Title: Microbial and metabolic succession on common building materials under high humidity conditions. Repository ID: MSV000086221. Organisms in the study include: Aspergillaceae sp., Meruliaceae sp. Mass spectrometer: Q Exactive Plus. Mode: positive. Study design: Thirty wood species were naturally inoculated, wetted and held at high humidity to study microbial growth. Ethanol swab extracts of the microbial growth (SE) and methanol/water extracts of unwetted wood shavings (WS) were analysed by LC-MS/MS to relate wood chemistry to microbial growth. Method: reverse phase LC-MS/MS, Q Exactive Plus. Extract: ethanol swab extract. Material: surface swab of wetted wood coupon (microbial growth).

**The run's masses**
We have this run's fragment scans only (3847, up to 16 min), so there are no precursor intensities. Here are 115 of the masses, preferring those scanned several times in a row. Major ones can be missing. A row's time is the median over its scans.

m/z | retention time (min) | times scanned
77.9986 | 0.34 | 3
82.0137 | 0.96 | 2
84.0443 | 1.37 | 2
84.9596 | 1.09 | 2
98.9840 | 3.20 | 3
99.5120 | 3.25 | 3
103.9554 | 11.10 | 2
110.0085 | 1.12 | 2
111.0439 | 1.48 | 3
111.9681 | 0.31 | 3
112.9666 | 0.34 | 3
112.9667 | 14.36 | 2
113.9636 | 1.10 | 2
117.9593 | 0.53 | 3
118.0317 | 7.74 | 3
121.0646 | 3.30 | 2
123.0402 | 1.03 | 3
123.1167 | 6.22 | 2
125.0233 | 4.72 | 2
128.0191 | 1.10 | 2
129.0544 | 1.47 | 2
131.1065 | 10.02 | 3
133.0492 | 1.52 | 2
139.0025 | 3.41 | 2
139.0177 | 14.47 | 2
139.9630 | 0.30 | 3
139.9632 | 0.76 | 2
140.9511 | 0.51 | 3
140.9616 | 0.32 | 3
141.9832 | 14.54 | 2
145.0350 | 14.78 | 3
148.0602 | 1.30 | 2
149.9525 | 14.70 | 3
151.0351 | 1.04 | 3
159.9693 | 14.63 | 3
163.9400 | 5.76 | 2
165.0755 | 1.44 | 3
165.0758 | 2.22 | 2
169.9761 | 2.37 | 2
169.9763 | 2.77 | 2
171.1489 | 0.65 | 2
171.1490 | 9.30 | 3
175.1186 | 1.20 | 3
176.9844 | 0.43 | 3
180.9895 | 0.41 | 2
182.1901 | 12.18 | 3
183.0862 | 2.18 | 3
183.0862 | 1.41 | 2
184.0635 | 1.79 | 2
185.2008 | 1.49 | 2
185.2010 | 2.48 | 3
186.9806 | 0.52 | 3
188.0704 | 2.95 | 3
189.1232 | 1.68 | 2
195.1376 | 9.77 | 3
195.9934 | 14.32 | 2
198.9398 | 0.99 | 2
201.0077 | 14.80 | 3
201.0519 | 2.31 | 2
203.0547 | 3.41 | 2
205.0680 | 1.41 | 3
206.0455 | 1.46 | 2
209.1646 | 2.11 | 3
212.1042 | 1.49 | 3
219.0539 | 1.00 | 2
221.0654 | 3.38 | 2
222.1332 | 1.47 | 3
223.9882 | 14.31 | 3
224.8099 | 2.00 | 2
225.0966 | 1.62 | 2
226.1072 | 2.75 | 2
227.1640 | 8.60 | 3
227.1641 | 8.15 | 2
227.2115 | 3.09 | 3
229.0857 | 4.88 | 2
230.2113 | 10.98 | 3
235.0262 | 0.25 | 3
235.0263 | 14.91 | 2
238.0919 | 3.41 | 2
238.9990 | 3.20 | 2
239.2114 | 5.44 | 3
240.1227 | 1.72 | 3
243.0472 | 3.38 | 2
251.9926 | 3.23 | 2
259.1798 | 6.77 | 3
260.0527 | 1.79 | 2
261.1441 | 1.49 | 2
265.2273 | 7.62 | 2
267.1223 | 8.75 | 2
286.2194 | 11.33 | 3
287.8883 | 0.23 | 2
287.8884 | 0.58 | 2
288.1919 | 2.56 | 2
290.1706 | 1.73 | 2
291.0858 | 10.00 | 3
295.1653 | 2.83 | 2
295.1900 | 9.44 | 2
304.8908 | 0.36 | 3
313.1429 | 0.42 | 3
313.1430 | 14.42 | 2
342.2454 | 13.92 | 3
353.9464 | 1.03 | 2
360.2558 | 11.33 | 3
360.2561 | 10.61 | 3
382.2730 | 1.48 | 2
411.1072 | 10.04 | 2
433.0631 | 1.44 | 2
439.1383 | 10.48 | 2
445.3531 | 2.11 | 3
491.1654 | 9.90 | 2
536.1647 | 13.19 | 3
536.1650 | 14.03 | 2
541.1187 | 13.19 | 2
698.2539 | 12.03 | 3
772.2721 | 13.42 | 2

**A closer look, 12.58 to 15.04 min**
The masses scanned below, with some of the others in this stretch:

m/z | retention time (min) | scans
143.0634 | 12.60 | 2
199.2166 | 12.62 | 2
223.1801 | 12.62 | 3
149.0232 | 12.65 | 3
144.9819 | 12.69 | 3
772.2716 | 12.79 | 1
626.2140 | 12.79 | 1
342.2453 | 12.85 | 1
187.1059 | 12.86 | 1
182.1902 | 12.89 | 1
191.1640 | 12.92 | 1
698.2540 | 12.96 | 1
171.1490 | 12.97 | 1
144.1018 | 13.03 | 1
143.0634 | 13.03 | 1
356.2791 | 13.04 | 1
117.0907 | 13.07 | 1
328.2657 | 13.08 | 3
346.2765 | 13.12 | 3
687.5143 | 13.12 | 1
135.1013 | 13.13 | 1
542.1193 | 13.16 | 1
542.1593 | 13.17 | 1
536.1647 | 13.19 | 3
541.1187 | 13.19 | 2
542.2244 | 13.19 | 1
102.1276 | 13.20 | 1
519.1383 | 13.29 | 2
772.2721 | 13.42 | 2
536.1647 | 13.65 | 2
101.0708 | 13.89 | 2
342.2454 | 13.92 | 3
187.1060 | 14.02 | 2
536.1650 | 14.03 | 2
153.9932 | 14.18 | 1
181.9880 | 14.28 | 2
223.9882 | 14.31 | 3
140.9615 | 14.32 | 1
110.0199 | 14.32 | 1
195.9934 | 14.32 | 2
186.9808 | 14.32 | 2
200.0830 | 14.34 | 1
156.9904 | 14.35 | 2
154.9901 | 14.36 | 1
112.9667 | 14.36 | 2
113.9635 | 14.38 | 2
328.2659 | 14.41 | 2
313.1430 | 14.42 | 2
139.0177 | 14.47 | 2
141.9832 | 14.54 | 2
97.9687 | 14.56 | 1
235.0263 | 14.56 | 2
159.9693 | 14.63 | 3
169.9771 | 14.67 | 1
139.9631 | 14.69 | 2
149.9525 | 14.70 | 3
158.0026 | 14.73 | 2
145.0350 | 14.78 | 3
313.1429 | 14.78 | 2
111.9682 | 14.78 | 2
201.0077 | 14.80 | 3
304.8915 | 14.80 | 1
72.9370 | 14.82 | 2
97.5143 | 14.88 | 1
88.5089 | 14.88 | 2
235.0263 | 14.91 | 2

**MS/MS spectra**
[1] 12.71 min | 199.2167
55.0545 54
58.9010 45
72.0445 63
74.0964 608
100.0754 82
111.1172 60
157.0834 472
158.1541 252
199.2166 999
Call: Tentative composition C12H27N2+. Another ion of the same compound would help confirm this.

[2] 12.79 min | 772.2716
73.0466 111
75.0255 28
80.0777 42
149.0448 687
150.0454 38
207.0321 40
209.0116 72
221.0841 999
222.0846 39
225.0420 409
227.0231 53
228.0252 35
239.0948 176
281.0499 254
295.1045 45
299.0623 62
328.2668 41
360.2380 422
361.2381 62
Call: Reads as siloxane background ion. Confidence 0.95.

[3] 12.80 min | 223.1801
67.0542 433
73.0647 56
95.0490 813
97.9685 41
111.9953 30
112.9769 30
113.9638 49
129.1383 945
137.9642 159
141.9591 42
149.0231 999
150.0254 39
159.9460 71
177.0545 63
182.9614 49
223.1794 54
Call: Tentative composition C13H23N2O+. The call may need more than this one scan. Confidence 0.83.
Ranked candidates for C13H22N2O [M+H]+:
Nigragillin, CC=CC=CC(=O)N1CC(C)N(C)CC1C, p=0.20
1-(2,4,6-trimethylpiperazin-1-yl)hexa-2,4-dien-1-one, CC=CC=CC(=O)N1C(C)CN(C)CC1C, p=0.07
other, p=0.73
Annotated peaks:
67.0542 = C5H7+
73.0647 = C4H9O+
95.0490 = C6H7O+
129.1383 = C7H17N2+ loss of C6H6O
223.1794 = C13H23N2O+ precursor

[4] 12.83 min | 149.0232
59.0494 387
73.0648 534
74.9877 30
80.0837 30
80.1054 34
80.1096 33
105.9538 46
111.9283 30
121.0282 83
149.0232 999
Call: Tentative composition C8H5O3+. A better scan would help confirm this.

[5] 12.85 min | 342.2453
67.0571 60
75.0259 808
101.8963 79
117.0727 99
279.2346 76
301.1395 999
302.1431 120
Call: Tentative composition C19H36NO2S+. Another ion of the same compound would help confirm this. Some main peaks are unassigned, so the spectrum may be mixed.

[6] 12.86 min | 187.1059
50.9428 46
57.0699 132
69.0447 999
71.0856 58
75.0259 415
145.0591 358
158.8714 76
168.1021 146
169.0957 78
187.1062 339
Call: Precursor loses C3H6 to 145.0591. Fragments with one fitting formula: 71.0856 C5H11+, 69.0447 C3H5N2+, 57.0699 C4H9+. No formula scored well. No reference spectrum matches.

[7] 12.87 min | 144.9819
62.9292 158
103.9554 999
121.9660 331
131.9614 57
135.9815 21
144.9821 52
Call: Reads as inorganic or metal-containing ion. Confidence 0.80.

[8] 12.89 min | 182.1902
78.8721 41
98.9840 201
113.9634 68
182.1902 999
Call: Tentative composition C12H24N+.

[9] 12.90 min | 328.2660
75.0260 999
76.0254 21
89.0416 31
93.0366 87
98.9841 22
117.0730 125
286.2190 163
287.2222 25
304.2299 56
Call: Precursor loses C3H6 to 286.2190. Tentative formulas, best first: C19H38NOS+, score 0.50. Top candidate: [M+H]+ of C19H37NOS. Assuming C19H38NOS+: fragment formulas: 286.2190 C16H32NOS+, 117.0730 C6H13S+, 93.0366 C3H9OS+, 75.0260 C3H7S+. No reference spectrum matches.

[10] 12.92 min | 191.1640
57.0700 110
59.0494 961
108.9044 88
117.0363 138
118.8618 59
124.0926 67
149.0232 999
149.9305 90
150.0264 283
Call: C10H23O3+; most likely C10H22O3 as [M+H]+. No structure assigned. Some main peaks are unassigned, so the spectrum may be mixed.

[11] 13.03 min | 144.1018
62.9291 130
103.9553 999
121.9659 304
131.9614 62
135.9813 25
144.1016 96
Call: Tentative composition C7H14NO2+. Some main peaks are unassigned, so the spectrum may be mixed.

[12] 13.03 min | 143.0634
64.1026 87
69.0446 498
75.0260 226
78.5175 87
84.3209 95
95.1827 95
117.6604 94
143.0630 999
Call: C6H11N2S+; most likely C6H10N2S as [M+H]+. No structure assigned. Confidence 0.87.
Ranked candidates for C6H10N2S [M+H]+:
3-imidazol-1-ylpropane-1-thiol, SCCCn1ccnc1, p=0.15
other, p=0.85
Annotated peaks:
69.0446 = C3H5N2+ loss of C3H6S
75.0260 = C3H7S+ loss of C3H4N2
143.0630 = C6H11N2S+ precursor

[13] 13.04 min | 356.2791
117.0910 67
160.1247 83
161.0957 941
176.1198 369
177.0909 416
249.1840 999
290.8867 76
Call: Tentative composition C20H38NO4+. Confidence 0.78.
Annotated peaks:
117.0910 = C6H13O2+
161.0957 = C11H13O+
176.1198 = C12H16O+•
177.0909 = C11H13O2+

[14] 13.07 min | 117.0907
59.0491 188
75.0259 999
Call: The ion is C6H13O2+. Another ion of the same compound would help confirm this.

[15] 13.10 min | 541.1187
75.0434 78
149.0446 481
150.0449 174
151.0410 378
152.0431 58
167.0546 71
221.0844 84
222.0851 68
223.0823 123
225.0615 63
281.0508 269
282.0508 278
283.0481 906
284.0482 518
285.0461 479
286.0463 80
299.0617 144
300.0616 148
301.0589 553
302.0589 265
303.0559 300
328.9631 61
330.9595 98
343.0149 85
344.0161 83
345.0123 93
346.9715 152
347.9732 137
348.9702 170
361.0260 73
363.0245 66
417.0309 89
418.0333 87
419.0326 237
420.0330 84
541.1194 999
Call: Fragments with one fitting formula: 149.0446 C5H9O5+, 75.0434 C3H7O2+. No formula scored well. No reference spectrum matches.

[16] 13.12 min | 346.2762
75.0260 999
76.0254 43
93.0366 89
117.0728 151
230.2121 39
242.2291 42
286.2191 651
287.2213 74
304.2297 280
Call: Precursor loses C3H6 to 304.2297. Tentative formulas, best first: C19H40NO2S+, score 0.38. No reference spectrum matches.

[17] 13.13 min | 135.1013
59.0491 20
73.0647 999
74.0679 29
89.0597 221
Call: Likely 2-(2-Ethoxyethoxy)ethanol, CCOCCOCCO (C6H14O3, [M+H]+). Confidence 0.80.
Ranked candidates for C6H14O3 [M+H]+:
2-(2-Ethoxyethoxy)ethanol, CCOCCOCCO, p=0.80
other, p=0.20
Annotated peaks:
73.0647 = C4H9O+ from *CCOCC
89.0597 = C4H9O2+ loss of C2H6O

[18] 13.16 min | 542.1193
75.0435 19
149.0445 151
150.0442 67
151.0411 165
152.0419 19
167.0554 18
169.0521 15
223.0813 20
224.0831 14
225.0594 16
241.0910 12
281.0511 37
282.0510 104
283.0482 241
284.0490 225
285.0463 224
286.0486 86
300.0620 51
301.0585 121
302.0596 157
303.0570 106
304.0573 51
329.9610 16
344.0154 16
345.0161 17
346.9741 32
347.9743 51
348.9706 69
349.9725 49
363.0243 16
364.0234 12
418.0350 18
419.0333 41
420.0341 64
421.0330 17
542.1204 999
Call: Fragments with one fitting formula: 149.0445 C5H9O5+, 75.0435 C3H7O2+. No formula scored well. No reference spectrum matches.

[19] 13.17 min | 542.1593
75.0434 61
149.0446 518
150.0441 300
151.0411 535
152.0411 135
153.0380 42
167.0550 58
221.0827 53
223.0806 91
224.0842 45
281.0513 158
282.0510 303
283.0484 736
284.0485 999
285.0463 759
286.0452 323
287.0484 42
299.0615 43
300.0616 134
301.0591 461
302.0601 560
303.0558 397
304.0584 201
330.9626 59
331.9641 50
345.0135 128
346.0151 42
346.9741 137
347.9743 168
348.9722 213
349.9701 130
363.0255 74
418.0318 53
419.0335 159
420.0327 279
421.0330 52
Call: Fragments with one fitting formula: 149.0446 C5H9O5+, 75.0434 C3H7O2+. No formula scored well. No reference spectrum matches.

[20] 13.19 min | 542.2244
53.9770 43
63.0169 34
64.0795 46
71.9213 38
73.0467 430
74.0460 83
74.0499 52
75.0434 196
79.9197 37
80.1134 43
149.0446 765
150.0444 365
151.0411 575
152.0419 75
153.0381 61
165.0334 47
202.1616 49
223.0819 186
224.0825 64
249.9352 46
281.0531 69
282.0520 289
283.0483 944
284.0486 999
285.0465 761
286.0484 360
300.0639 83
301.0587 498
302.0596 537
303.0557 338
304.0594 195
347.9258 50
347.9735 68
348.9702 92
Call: Fragments with one fitting formula: 149.0446 C5H9O5+, 75.0434 C3H7O2+. No formula scored well. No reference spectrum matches.

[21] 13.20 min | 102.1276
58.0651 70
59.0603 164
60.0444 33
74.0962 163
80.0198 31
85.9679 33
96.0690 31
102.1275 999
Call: The ion is C6H16N+.

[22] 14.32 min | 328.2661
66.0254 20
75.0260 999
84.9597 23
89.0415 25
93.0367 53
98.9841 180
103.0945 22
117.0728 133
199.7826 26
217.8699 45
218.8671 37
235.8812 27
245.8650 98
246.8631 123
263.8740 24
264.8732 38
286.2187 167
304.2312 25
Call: Precursor loses C3H6 to 286.2187. Tentative formulas, best first: C19H38NOS+, score 0.11. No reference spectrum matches.

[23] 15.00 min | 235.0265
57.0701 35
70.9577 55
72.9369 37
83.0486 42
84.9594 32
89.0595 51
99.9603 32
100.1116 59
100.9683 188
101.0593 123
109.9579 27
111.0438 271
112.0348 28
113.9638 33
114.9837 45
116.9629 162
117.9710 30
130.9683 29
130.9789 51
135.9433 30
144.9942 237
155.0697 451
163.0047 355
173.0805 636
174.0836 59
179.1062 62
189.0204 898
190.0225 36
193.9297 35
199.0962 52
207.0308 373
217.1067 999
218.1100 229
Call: Likely iron adduct ion: FeC7H15O5+. A better scan would help confirm this. Confidence 0.88.

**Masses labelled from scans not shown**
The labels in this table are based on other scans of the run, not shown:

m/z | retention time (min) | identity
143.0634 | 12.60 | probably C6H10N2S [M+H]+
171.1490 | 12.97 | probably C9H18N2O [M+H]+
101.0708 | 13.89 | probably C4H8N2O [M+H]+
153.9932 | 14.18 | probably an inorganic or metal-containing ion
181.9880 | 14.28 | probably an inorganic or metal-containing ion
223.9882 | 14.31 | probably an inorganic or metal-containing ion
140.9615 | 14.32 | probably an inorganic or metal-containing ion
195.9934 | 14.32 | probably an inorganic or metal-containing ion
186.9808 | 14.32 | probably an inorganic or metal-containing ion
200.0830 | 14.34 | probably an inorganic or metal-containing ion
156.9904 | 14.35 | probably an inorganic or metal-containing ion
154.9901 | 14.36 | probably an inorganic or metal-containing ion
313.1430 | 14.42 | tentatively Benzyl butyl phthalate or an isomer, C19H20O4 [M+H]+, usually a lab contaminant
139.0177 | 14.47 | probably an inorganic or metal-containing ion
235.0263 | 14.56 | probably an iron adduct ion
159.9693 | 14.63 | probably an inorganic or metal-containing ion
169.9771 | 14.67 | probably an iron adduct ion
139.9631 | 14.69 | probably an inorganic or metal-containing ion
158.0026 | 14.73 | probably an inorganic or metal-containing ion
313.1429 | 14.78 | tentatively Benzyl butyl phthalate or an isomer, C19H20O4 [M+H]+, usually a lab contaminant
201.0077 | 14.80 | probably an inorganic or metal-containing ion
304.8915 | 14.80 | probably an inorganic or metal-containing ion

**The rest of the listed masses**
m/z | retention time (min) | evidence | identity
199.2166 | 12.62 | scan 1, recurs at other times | tentatively C12H27N2+ (perhaps background, or a peak's tail)
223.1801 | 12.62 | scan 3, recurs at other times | tentatively C13H23N2O+ (perhaps background, or a peak's tail)
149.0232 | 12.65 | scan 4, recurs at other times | tentatively C8H5O3+ (perhaps background, or a peak's tail)
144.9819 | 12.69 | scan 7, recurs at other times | probably an inorganic or metal-containing ion (perhaps background, or a peak's tail)
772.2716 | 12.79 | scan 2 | probably a siloxane background ion
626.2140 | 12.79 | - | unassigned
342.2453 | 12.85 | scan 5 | tentatively C19H36NO2S+ (the spectrum may be mixed)
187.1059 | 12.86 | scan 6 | unassigned
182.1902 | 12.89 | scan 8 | tentatively C12H24N+
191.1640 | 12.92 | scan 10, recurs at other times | probably C10H22O3 [M+H]+ (the spectrum may be mixed) (perhaps background, or a peak's tail)
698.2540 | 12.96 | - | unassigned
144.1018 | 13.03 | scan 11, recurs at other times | tentatively C7H14NO2+ (the spectrum may be mixed) (perhaps background, or a peak's tail)
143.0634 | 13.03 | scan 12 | probably C6H10N2S [M+H]+
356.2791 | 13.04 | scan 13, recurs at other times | tentatively C20H38NO4+ (perhaps background, or a peak's tail)
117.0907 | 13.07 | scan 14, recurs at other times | probably C6H13O2+ (perhaps background, or a peak's tail)
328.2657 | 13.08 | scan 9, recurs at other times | unassigned (perhaps background, or a peak's tail)
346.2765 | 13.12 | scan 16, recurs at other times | unassigned (perhaps background, or a peak's tail)
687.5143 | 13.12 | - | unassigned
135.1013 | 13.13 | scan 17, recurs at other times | likely 2-(2-Ethoxyethoxy)ethanol, C6H14O3 [M+H]+, usually a lab contaminant (perhaps background, or a peak's tail)
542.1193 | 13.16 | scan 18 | unassigned
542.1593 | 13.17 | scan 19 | unassigned
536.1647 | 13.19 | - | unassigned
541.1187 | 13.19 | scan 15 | unassigned
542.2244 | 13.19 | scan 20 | unassigned
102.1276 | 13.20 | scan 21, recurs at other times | probably C6H16N+ (perhaps background, or a peak's tail)
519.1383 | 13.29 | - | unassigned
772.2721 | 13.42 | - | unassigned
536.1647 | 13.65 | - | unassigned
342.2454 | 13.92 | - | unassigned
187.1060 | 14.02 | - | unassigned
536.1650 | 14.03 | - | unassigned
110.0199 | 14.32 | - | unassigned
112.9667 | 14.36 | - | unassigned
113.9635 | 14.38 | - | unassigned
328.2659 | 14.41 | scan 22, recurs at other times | unassigned (perhaps background, or a peak's tail)
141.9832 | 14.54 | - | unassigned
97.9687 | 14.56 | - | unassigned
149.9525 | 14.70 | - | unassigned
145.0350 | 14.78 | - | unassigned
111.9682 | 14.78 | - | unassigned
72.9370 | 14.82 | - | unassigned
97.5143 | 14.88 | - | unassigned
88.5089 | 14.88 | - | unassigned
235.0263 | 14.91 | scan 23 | probably an iron adduct ion